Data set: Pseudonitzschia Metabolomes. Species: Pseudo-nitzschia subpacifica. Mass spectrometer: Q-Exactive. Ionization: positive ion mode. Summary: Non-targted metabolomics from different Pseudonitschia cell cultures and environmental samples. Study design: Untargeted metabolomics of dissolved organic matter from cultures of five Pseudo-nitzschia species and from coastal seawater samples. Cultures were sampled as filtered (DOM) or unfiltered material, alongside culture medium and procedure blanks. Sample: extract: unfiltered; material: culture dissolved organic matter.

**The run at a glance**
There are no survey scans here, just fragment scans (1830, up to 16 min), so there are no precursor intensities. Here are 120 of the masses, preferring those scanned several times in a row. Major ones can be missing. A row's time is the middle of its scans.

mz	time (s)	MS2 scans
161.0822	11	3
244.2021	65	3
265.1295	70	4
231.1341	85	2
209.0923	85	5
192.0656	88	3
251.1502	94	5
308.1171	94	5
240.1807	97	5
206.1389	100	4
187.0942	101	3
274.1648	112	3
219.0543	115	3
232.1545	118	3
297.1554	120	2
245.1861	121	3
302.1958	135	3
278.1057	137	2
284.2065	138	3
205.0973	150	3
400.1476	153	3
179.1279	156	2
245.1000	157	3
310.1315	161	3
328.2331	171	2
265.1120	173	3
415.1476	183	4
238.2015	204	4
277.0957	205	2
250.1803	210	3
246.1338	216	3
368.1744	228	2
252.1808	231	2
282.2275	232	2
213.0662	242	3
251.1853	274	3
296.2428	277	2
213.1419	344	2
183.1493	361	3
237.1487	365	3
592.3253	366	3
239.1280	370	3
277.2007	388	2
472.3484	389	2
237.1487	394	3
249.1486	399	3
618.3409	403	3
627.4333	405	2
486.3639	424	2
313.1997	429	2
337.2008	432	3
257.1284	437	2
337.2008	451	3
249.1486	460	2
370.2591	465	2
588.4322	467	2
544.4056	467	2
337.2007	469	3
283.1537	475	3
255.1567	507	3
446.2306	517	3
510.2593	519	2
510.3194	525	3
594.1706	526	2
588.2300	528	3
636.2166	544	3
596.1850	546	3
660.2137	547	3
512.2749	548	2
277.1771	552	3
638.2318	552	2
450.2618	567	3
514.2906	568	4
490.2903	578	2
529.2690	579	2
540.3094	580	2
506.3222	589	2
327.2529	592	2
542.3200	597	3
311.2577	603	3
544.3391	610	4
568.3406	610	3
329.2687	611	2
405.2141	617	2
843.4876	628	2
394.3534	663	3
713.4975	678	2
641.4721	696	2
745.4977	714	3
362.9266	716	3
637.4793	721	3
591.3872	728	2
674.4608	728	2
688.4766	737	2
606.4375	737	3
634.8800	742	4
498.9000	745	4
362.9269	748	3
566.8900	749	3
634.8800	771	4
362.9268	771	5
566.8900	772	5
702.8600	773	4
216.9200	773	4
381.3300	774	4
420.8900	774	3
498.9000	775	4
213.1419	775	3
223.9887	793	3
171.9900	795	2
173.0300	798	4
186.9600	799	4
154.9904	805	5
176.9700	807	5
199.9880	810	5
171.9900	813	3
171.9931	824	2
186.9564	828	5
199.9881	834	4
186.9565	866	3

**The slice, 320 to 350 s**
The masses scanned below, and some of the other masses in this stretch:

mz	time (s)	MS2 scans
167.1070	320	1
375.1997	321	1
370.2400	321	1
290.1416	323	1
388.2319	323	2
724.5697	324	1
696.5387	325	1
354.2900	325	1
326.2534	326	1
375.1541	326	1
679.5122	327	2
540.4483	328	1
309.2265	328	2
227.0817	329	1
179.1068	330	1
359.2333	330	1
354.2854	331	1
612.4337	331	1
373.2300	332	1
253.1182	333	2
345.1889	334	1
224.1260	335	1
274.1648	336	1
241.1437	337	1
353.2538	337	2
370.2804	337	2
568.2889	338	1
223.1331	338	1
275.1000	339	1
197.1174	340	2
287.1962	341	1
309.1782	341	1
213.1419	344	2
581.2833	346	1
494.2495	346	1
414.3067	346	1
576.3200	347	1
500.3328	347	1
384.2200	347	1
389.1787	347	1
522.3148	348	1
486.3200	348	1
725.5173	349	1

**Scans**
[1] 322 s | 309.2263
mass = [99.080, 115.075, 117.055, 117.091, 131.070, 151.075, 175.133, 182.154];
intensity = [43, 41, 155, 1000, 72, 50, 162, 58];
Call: Ion C15H33O6+, likely [M+H]+ of C15H32O6; structure open. Estimated probability 0.94.
Annotated peaks:
99.080 = C6H11O+
115.075 = C6H11O2+
117.055 = C5H9O3+
117.091 = C6H13O2+
131.070 = C6H11O3+
151.075 = C9H11O2+
175.133 = C9H19O3+
Ranked candidates for C15H32O6 [M+H]+:
19% PPG (5), CC(O)COC(C)COC(C)COC(C)COC(C)CO
10% OCCCOCCCOCCCOCCCOCCCO
8% CC(O)COCC(C)OC(C)COCC(C)OC(C)CO
5% CC(O)COC(C)COCC(C)OCC(C)OCC(C)O
3% CC(O)COCC(C)OCC(C)OCC(C)OCC(C)O (in silico)
55% none of these

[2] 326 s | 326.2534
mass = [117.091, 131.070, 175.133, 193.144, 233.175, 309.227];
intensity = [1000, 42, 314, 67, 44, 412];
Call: Comes out with scan 1, and the two masses fit one molecule, C15H32O6, as [M+H]+ there and [M+NH4]+ here. [M+NH4]+ of C15H32O6; a weak lead is PPG (5), CC(O)COC(C)COC(C)COC(C)COC(C)CO or something close to it. Estimated probability 0.57.
Annotated peaks:
117.091 = C6H13O2+
131.070 = C6H11O3+
175.133 = C9H19O3+
193.144 = C9H21O4+
233.175 = C12H25O4+
309.227 = C15H33O6+ (NH3 lost)
Ranked candidates for C15H32O6 [M+NH4]+:
33% PPG (5), CC(O)COC(C)COC(C)COC(C)COC(C)CO
22% OCCCOCCCOCCCOCCCOCCCO
6% CC(O)COCC(C)OCC(C)OCC(C)OCC(C)O (in silico)
4% CC(O)COC(C)COCC(C)OCC(C)OCC(C)O
3% CC(O)COCC(C)OC(C)COCC(C)OC(C)CO
32% none of these

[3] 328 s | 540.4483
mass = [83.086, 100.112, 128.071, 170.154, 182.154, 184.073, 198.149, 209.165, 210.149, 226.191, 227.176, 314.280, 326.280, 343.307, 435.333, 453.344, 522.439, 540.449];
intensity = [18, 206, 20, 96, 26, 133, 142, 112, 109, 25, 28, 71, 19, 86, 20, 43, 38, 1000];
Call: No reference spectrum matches. Formula: undetermined. Mass differences fit H2O to 522.439. Small ions: 170.154 C10H20NO+, 128.071 C6H10NO2+, 100.112 C6H14N+, 83.086 C6H11+.

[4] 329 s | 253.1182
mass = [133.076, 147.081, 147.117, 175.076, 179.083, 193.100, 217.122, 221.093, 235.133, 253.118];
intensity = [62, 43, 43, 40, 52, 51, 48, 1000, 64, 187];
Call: Ion C12H17N2O4+, likely [M+H]+ of C12H16N2O4; structure open. Estimated probability 0.98.
Annotated peaks:
133.076 = C8H9N2+
147.081 = C10H11O+
147.117 = C11H15+
175.076 = C11H11O2+ (CH6N2O2 lost)
221.093 = C11H13N2O3+ (CH4O lost)
253.118 = precursor

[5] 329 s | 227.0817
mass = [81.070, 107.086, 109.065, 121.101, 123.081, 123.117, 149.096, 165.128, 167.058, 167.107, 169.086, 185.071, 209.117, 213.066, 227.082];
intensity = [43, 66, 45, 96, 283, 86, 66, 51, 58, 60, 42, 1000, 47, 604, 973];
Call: Ion C13H11N2O2+, likely [M+H]+ of C13H10N2O2; structure open. Estimated probability 0.97.
Annotated peaks:
185.071 = C11H9N2O+ (C2H2O lost)
213.066 = C12H9N2O2+ (CH2 lost)
227.082 = precursor
Ranked candidates for C13H10N2O2 [M+H]+:
42% methyl 9H-pyrido[3,4-b]indole-3-carboxylate, COC(=O)c1cc2c(cn1)[nH]c1ccccc12
16% COC(=O)c1nccc2c1[nH]c1ccccc12
4% methyl 1H-benzo[f]benzimidazole-2-carboxylate, COC(=O)c1nc2cc3ccccc3cc2[nH]1
38% none of these

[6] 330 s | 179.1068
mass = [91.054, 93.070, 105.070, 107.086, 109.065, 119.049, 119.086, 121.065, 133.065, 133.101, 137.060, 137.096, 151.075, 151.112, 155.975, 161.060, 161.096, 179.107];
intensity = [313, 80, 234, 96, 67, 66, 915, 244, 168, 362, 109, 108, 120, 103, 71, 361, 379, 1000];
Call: Ion formula C11H15O2+; adduct and structure open. Estimated probability 1.00.
Annotated peaks:
91.054 = C7H7+ (C4H8O2 lost)
93.070 = C7H9+ (C4H6O2 lost)
105.070 = C8H9+ (C3H6O2 lost)
107.086 = C8H11+ (C3H4O2 lost)
109.065 = C7H9O+ (C4H6O lost)
119.049 = C8H7O+ (C3H8O lost)
119.086 = C9H11+ (C2H4O2 lost)
121.065 = C8H9O+ (C3H6O lost)
133.065 = C9H9O+ (C2H6O lost)
133.101 = C10H13+ (CH2O2 lost)
137.060 = C8H9O2+ (C3H6 lost)
137.096 = C9H13O+ (C2H2O lost)
151.075 = C9H11O2+ (C2H4 lost)
151.112 = C10H15O+ (CO lost)
161.096 = C11H13O+ (H2O lost)
179.107 = precursor

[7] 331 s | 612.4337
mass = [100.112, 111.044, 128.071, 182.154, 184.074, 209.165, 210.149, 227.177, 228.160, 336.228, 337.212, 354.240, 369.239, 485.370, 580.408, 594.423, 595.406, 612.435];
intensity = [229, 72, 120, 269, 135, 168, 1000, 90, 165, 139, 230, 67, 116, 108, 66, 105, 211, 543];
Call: Ion C31H58N5O7+, likely [M+H]+ of C31H57N5O7; structure open. Estimated probability 0.98. Class: Fatty Acyls.
Annotated peaks:
100.112 = C6H14N+
111.044 = C6H7O2+
128.071 = C6H10NO2+
182.154 = C11H20NO+
209.165 = C12H21N2O+
210.149 = C12H20NO2+
227.177 = C12H23N2O2+
228.160 = C12H22NO3+
336.228 = C18H30N3O3+
337.212 = C18H29N2O4+
354.240 = C18H32N3O4+
369.239 = C19H33N2O5+
485.370 = C25H49N4O5+
580.408 = C30H54N5O6+ (CH4O lost)
594.423 = C31H56N5O6+ (H2O lost)
595.406 = C31H55N4O7+ (NH3 lost)
612.435 = precursor

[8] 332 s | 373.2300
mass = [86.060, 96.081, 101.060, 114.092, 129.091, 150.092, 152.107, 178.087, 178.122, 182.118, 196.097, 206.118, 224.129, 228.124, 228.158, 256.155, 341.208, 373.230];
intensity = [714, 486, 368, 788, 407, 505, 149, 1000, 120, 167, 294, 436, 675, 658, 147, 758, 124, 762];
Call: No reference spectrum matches. Formula: undetermined. Small ions: 152.107 C9H14NO+, 150.092 C9H12NO+, 129.091 C7H13O2+, 114.092 C6H12NO+, 101.060 C5H9O2+, 96.081 C6H10N+, 86.060 C4H8NO+.

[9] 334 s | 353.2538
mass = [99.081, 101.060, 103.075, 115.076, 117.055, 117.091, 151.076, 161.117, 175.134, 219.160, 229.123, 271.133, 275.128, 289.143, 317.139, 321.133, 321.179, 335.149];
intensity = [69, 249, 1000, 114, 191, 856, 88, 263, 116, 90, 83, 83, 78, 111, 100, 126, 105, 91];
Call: Ion C17H37O7+, likely [M+H]+ of C17H36O7; structure open. Estimated probability 0.95.
Annotated peaks:
99.081 = C6H11O+
101.060 = C5H9O2+
103.075 = C5H11O2+
115.076 = C6H11O2+
117.055 = C5H9O3+
117.091 = C6H13O2+
151.076 = C9H11O2+
161.117 = C8H17O3+
175.134 = C9H19O3+
219.160 = C11H23O4+

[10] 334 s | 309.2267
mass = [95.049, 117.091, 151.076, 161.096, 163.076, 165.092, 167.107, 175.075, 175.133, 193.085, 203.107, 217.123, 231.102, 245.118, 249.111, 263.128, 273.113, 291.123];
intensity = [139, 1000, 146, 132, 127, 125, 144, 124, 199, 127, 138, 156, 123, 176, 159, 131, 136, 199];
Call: Appears at about the same time as scan 2, and together they fit one molecule, C15H32O6, as [M+NH4]+ there and [M+H]+ here. So this ion is probably C15H33O6+.
Annotated peaks:
95.049 = C6H7O+
117.091 = C6H13O2+
151.076 = C9H11O2+
161.096 = C11H13O+
165.092 = C10H13O2+
167.107 = C10H15O2+
175.133 = C9H19O3+

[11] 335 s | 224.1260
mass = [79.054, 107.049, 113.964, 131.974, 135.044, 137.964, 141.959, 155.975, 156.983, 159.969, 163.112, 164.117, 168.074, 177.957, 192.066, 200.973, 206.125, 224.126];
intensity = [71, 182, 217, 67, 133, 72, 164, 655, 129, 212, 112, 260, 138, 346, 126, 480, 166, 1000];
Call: Likely inorganic or metal-containing ion. Estimated probability 0.80.

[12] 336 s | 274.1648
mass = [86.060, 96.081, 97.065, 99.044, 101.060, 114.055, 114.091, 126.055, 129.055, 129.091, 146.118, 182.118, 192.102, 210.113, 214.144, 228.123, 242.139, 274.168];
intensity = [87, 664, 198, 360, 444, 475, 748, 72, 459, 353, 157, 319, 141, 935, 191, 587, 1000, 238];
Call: Ion formula C13H24NO5+; adduct and structure open. Estimated probability 1.00. Class: Fatty Acyls.
Annotated peaks:
86.060 = C4H8NO+
96.081 = C6H10N+
97.065 = C6H9O+
99.044 = C5H7O2+
101.060 = C5H9O2+
114.055 = C5H8NO2+
114.091 = C6H12NO+
126.055 = C6H8NO2+
129.055 = C6H9O3+
129.091 = C7H13O2+
146.118 = C7H16NO2+
182.118 = C10H16NO2+ (C3H8O3 lost)
192.102 = C11H14NO2+
210.113 = C11H16NO3+
214.144 = C11H20NO3+ (C2H4O2 lost)
228.123 = C11H18NO4+ (C2H6O lost)
242.139 = C12H20NO4+ (CH4O lost)
274.168 = precursor

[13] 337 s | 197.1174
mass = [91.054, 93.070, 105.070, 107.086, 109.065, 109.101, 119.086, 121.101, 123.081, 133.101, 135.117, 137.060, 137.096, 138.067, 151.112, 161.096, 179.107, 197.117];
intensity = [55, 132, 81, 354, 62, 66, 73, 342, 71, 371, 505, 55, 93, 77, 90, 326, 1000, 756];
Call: Level 2: Loliolide | C11H16O3 | [M+H]+ | C1C(O)CC2(C)OC(=O)C=C2C1(C)C.
Annotated peaks:
91.054 = C7H7+
93.070 = C7H9+
105.070 = C8H9+ (C3H8O3 lost)
107.086 = C8H11+ (C3H6O3 lost)
109.065 = C7H9O+ (C4H8O2 lost)
109.101 = C8H13+ (C3H4O3 lost)
119.086 = C9H11+ (C2H6O3 lost)
123.081 = C8H11O+ (C3H6O2 lost)
133.101 = C10H13+ (CH2O2 + H2O lost)
135.117 = C10H15+ (CH2O3 lost)
137.060 = C8H9O2+ (C3H8O lost)
137.096 = C9H13O+ (C2H4O2 lost)
151.112 = C10H15O+ (CH2O2 lost)
161.096 = C11H13O+ (2 H2O lost)
179.107 = C11H15O2+ (H2O lost)
197.117 = precursor

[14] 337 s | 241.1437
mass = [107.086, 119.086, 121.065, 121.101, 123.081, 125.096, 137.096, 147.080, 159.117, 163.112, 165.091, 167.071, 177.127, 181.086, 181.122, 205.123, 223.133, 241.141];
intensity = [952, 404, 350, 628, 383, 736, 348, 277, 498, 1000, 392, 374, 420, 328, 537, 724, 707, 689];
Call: Ion C13H21O4+, likely [M+H]+ of C13H20O4; structure open. Estimated probability 0.85.
Annotated peaks:
107.086 = C8H11+
119.086 = C9H11+
121.065 = C8H9O+
121.101 = C9H13+
123.081 = C8H11O+
125.096 = C8H13O+
137.096 = C9H13O+
147.080 = C10H11O+
159.117 = C12H15+
163.112 = C11H15O+ (C2H6O3 lost)
165.091 = C10H13O2+ (C3H8O2 lost)
167.071 = C9H11O3+ (C4H10O lost)
177.127 = C12H17O+ (CH2O2 + H2O lost)
181.086 = C10H13O3+ (C3H8O lost)
181.122 = C11H17O2+ (C2H4O2 lost)
205.123 = C13H17O2+ (2 H2O lost)
223.133 = C13H19O3+ (H2O lost)
241.141 = precursor

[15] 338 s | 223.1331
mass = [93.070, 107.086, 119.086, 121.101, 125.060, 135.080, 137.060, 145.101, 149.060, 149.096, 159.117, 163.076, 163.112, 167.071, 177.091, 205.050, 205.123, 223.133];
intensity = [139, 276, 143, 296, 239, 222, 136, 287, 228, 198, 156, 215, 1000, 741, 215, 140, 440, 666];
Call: Appears at about the same time as scan 14, and the two masses fit one molecule, C13H20O4, as [M+H]+ there and [M+H-H2O]+ here. The ion is then C13H19O3+.
Annotated peaks:
93.070 = C7H9+
107.086 = C8H11+
119.086 = C9H11+
121.101 = C9H13+
125.060 = C7H9O2+ (C6H10O lost)
135.080 = C9H11O+ (C4H8O2 lost)
137.060 = C8H9O2+ (C5H10O lost)
145.101 = C11H13+ (C2H6O3 lost)
149.060 = C9H9O2+ (C4H10O lost)
149.096 = C10H13O+ (C3H6O2 lost)
159.117 = C12H15+ (CH2O2 + H2O lost)
163.076 = C10H11O2+ (C3H8O lost)
163.112 = C11H15O+ (C2H4O2 lost)
167.071 = C9H11O3+ (C4H8 lost)
177.091 = C11H13O2+ (C2H6O lost)
205.123 = C13H17O2+ (H2O lost)
223.133 = precursor

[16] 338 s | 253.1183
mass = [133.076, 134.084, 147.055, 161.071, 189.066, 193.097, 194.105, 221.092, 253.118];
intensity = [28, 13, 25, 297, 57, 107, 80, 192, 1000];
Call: Ion C12H17N2O4+, likely [M+H]+ of C12H16N2O4; structure open. Estimated probability 0.99.
Annotated peaks:
133.076 = C8H9N2+
147.055 = C8H7N2O+
161.071 = C9H9N2O+ (C3H8O3 lost)
189.066 = C10H9N2O2+
193.097 = C10H13N2O2+ (C2H4O2 lost)
194.105 = C10H14N2O2+•
221.092 = C11H13N2O3+ (CH4O lost)
253.118 = precursor
Ranked candidates for C12H16N2O4 [M+H]+:
11% methyl 3-[5-(3-methoxy-3-oxopropyl)pyrazin-2-yl]propanoate, COC(=O)CCc1cnc(CCC(=O)OC)cn1
89% none of these

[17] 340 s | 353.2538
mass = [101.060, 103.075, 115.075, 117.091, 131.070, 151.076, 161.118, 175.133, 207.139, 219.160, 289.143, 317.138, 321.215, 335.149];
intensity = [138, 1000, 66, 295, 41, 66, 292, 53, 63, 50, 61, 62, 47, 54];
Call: Ion C17H37O7+, likely [M+H]+ of C17H36O7; structure open. Estimated probability 0.96.
Annotated peaks:
101.060 = C5H9O2+
103.075 = C5H11O2+
115.075 = C6H11O2+
117.091 = C6H13O2+
131.070 = C6H11O3+
151.076 = C9H11O2+
161.118 = C8H17O3+
175.133 = C9H19O3+
219.160 = C11H23O4+

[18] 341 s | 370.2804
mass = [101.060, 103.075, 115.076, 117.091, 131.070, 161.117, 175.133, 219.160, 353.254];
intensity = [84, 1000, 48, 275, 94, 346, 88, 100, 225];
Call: Comes out with scan 9, and together they fit one molecule, C17H36O7, as [M+H]+ there and [M+NH4]+ here. So this ion is probably C17H40NO7+.
Annotated peaks:
101.060 = C5H9O2+
103.075 = C5H11O2+
115.076 = C6H11O2+
117.091 = C6H13O2+
131.070 = C6H11O3+
161.117 = C8H17O3+
175.133 = C9H19O3+
353.254 = C17H37O7+ (NH3 lost)
Ranked candidates for C17H36O7 [M+NH4]+:
7% CC(O)COC(C)COC(C)COC(C)COC(C)COCCO (in silico)
3% OCCCOCCCOCCCOCCCOCCOCCCO (in silico)
90% none of these

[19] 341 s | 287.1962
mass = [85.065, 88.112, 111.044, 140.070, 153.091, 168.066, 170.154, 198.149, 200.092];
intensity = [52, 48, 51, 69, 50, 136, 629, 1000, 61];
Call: Ion C14H27N2O4+, likely [M+H]+ of C14H26N2O4; structure open. Estimated probability 0.87.
Annotated peaks:
85.065 = C5H9O+
88.112 = C5H14N+
111.044 = C6H7O2+
140.070 = C7H10NO2+
153.091 = C9H13O2+
170.154 = C10H20NO+
198.149 = C11H20NO2+ (C3H7NO2 lost)
200.092 = C9H14NO4+ (C5H13N lost)

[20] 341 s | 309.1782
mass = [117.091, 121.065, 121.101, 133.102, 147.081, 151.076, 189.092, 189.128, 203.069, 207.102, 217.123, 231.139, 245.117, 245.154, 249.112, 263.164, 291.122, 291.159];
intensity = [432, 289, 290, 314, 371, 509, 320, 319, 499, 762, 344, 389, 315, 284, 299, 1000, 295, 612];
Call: Appears at about the same time as scan 19, and the two masses fit one molecule, C14H26N2O4, as [M+H]+ there and [M+Na]+ here. Without that clue: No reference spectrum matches. Formula: undetermined. Small ions: 121.101 C9H13+, 117.091 C6H13O2+.

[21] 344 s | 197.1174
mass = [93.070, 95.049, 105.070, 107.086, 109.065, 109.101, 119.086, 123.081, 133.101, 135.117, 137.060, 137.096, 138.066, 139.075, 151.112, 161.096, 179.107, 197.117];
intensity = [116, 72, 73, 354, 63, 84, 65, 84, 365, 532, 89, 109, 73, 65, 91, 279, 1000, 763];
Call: Loliolide, C11H16O3, [M+H]+, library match (level 2). SMILES CC1(C)CC(O)CC2(C)OC(=O)C=C12.
Annotated peaks:
93.070 = C7H9+
95.049 = C6H7O+
105.070 = C8H9+ (C3H8O3 lost)
107.086 = C8H11+ (C3H6O3 lost)
109.065 = C7H9O+ (C4H8O2 lost)
109.101 = C8H13+ (C3H4O3 lost)
119.086 = C9H11+ (C2H6O3 lost)
123.081 = C8H11O+ (C3H6O2 lost)
133.101 = C10H13+ (CH2O2 + H2O lost)
135.117 = C10H15+ (CH2O3 lost)
137.060 = C8H9O2+ (C3H8O lost)
137.096 = C9H13O+ (C2H4O2 lost)
151.112 = C10H15O+ (CH2O2 lost)
161.096 = C11H13O+ (2 H2O lost)
179.107 = C11H15O2+ (H2O lost)
197.117 = precursor

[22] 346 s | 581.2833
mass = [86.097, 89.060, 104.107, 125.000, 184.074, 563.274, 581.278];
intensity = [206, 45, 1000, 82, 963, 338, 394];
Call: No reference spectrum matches. Formula candidates: C30H42N2NaO8+, score 0.39. Mass differences fit H2O to 563.274. Small ions: 104.107 C5H14NO+, 86.097 C5H12N+. Often a marker: 104.107 (choline); isomers are possible.

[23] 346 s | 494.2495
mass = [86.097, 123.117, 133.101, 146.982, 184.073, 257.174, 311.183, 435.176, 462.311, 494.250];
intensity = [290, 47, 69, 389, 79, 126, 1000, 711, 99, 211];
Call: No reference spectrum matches. Formula candidates: C20H42NNaO9P+, score 0.31. Mass differences fit C3H9N to 435.176. Small ions: 133.101 C10H13+, 86.097 C5H12N+.

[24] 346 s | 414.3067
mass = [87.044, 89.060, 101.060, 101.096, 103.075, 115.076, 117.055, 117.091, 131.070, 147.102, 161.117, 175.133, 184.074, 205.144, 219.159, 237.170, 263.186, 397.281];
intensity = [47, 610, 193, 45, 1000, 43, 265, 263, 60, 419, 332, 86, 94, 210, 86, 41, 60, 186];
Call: Ion C19H44NO8+, likely [M+NH4]+ of C19H40O8; structure open. Estimated probability 0.95.
Annotated peaks:
87.044 = C4H7O2+
89.060 = C4H9O2+
101.060 = C5H9O2+
101.096 = C6H13O+
103.075 = C5H11O2+
115.076 = C6H11O2+
117.055 = C5H9O3+
117.091 = C6H13O2+
131.070 = C6H11O3+
147.102 = C7H15O3+
161.117 = C8H17O3+
175.133 = C9H19O3+
205.144 = C10H21O4+
219.159 = C11H23O4+
237.170 = C11H25O5+
397.281 = C19H41O8+ (NH3 lost)

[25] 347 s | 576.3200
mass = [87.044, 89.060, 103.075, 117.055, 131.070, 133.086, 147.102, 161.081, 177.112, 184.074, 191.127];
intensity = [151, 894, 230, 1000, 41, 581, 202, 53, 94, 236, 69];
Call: Ion C24H50NO14+, likely [M+NH4]+ of C24H46O14; structure open. Estimated probability 0.96.
Annotated peaks:
87.044 = C4H7O2+
89.060 = C4H9O2+
103.075 = C5H11O2+
117.055 = C5H9O3+
131.070 = C6H11O3+
133.086 = C6H13O3+
147.102 = C7H15O3+
161.081 = C7H13O4+
177.112 = C8H17O4+
191.127 = C9H19O4+
Ranked candidates for C24H46O14 [M+NH4]+:
24% O=C(O)CCOCCOCCOCCOCCOCCOCCOCCOCCOCCOCCC(=O)O
22% COC(=O)COCCOCCOCCOCCOCCOCCOCCOCCOCCOCC(=O)OC
54% none of these

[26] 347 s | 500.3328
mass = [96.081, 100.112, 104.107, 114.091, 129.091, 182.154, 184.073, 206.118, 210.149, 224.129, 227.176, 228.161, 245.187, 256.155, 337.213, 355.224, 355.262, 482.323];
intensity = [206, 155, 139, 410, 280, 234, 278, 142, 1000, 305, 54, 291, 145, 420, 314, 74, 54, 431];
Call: Ion C25H46N3O7+, likely [M+H]+ of C25H45N3O7; structure open. Estimated probability 0.98.
Annotated peaks:
96.081 = C6H10N+
100.112 = C6H14N+
104.107 = C5H14NO+
114.091 = C6H12NO+
129.091 = C7H13O2+
182.154 = C11H20NO+
206.118 = C12H16NO2+
210.149 = C12H20NO2+
224.129 = C12H18NO3+
227.176 = C12H23N2O2+
228.161 = C12H22NO3+
245.187 = C12H25N2O3+
256.155 = C13H22NO4+
337.213 = C18H29N2O4+
355.224 = C18H31N2O5+
482.323 = C25H44N3O6+ (H2O lost)

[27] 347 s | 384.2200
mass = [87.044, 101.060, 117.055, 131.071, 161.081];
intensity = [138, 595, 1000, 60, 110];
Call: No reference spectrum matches. Formula candidates: C20H34NO4S+, score 0.47. Small ions: 161.081 C7H13O4+, 131.071 C6H11O3+, 117.055 C5H9O3+, 101.060 C5H9O2+, 87.044 C4H7O2+.

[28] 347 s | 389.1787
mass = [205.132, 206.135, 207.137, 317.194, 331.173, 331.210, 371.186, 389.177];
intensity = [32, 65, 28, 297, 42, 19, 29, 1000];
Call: Ion C16H30NaO9+, likely [M+Na]+ of C16H30O9; structure open. This ion alone may not settle the call. Estimated probability 0.82.
Annotated peaks:
317.194 = C14H30NaO6+ (C2O3 lost)
331.173 = C14H28NaO7+ (C2H2O2 lost)
389.177 = precursor

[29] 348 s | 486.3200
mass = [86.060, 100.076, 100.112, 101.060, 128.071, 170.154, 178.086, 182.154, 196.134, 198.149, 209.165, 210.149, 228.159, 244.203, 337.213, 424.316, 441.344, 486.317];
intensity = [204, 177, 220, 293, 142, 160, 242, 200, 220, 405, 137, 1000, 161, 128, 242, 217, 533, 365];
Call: Ion C24H44N3O7+, likely [M+H]+ of C24H43N3O7; structure open. Estimated probability 0.87.
Annotated peaks:
86.060 = C4H8NO+
100.076 = C5H10NO+
100.112 = C6H14N+
101.060 = C5H9O2+
128.071 = C6H10NO2+
170.154 = C10H20NO+
178.086 = C10H12NO2+
182.154 = C11H20NO+
196.134 = C11H18NO2+
198.149 = C11H20NO2+
209.165 = C12H21N2O+
210.149 = C12H20NO2+
228.159 = C12H22NO3+
244.203 = C12H26N3O2+
337.213 = C18H29N2O4+
486.317 = precursor

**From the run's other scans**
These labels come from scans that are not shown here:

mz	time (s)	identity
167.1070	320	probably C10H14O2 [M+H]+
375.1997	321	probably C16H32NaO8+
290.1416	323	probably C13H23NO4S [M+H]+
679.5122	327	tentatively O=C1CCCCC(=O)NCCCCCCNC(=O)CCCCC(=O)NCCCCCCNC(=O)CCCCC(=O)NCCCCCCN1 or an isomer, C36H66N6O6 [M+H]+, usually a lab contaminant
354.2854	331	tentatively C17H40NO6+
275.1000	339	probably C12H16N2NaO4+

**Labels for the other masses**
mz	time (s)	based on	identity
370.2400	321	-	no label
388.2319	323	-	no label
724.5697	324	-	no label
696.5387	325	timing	probably [M+NH4]+ of the molecule that gives 679.5122 (C36H66N6O6), usually a lab contaminant
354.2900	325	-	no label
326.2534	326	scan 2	tentatively PPG (5) or an isomer, C15H32O6 [M+NH4]+, usually a lab contaminant
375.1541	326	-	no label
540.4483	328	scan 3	no label
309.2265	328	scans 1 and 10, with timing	probably [M+H]+ of the molecule that gives 326.2534 (tentatively PPG (5) or an isomer), usually a lab contaminant
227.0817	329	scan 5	probably C13H10N2O2 [M+H]+
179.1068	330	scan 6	C11H15O2+
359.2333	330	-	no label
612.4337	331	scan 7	probably C31H57N5O7 [M+H]+
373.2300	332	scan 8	no label
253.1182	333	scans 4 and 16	probably C12H16N2O4 [M+H]+
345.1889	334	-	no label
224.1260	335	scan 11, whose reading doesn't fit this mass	no label
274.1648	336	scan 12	C13H24NO5+
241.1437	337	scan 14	probably C13H20O4 [M+H]+
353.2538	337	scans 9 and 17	probably C17H36O7 [M+H]+
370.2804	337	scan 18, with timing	probably [M+NH4]+ of the molecule that gives 353.2538 (C17H36O7)
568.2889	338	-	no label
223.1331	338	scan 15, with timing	probably [M+H-H2O]+ of the molecule that gives 241.1437 (C13H20O4)
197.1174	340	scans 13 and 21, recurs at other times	putatively Loliolide, C11H16O3 [M+H]+ (perhaps background, or a peak's tail)
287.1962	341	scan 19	probably C14H26N2O4 [M+H]+
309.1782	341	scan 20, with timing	probably [M+Na]+ of the molecule that gives 287.1962 (C14H26N2O4)
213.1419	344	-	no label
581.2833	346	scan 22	no label
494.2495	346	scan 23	no label
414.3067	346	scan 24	probably C19H40O8 [M+NH4]+
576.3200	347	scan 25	probably C24H46O14 [M+NH4]+
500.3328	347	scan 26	probably C25H45N3O7 [M+H]+
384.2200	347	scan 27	no label
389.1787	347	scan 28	probably C16H30O9 [M+Na]+
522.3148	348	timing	probably [M+Na]+ of the molecule that gives 500.3328 (C25H45N3O7)
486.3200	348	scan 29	probably C24H43N3O7 [M+H]+
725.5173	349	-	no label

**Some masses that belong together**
- At 326 s, 2 masses probably come from one molecule, tentatively PPG (5) or an isomer (C15H32O6), usually a lab contaminant: 326.2534 [M+NH4]+ and 309.2265 [M+H]+.
- At 327 s, 2 masses probably come from one molecule, tentatively O=C1CCCCC(=O)NCCCCCCNC(=O)CCCCC(=O)NCCCCCCNC(=O)CCCCC(=O)NCCCCCCN1 or an isomer (C36H66N6O6), usually a lab contaminant: 679.5122 [M+H]+ and 696.5387 [M+NH4]+.
- At 337 s, 2 masses probably come from one molecule, C13H20O4: 241.1437 [M+H]+ and 223.1331 [M+H-H2O]+.
- At 337 s, 2 masses probably come from one molecule, C17H36O7: 353.2538 [M+H]+ and 370.2804 [M+NH4]+.
- At 341 s, 2 masses probably come from one molecule, C14H26N2O4: 287.1962 [M+H]+ and 309.1782 [M+Na]+.
- At 347 s, 2 masses probably come from one molecule, C25H45N3O7: 500.3328 [M+H]+ and 522.3148 [M+Na]+.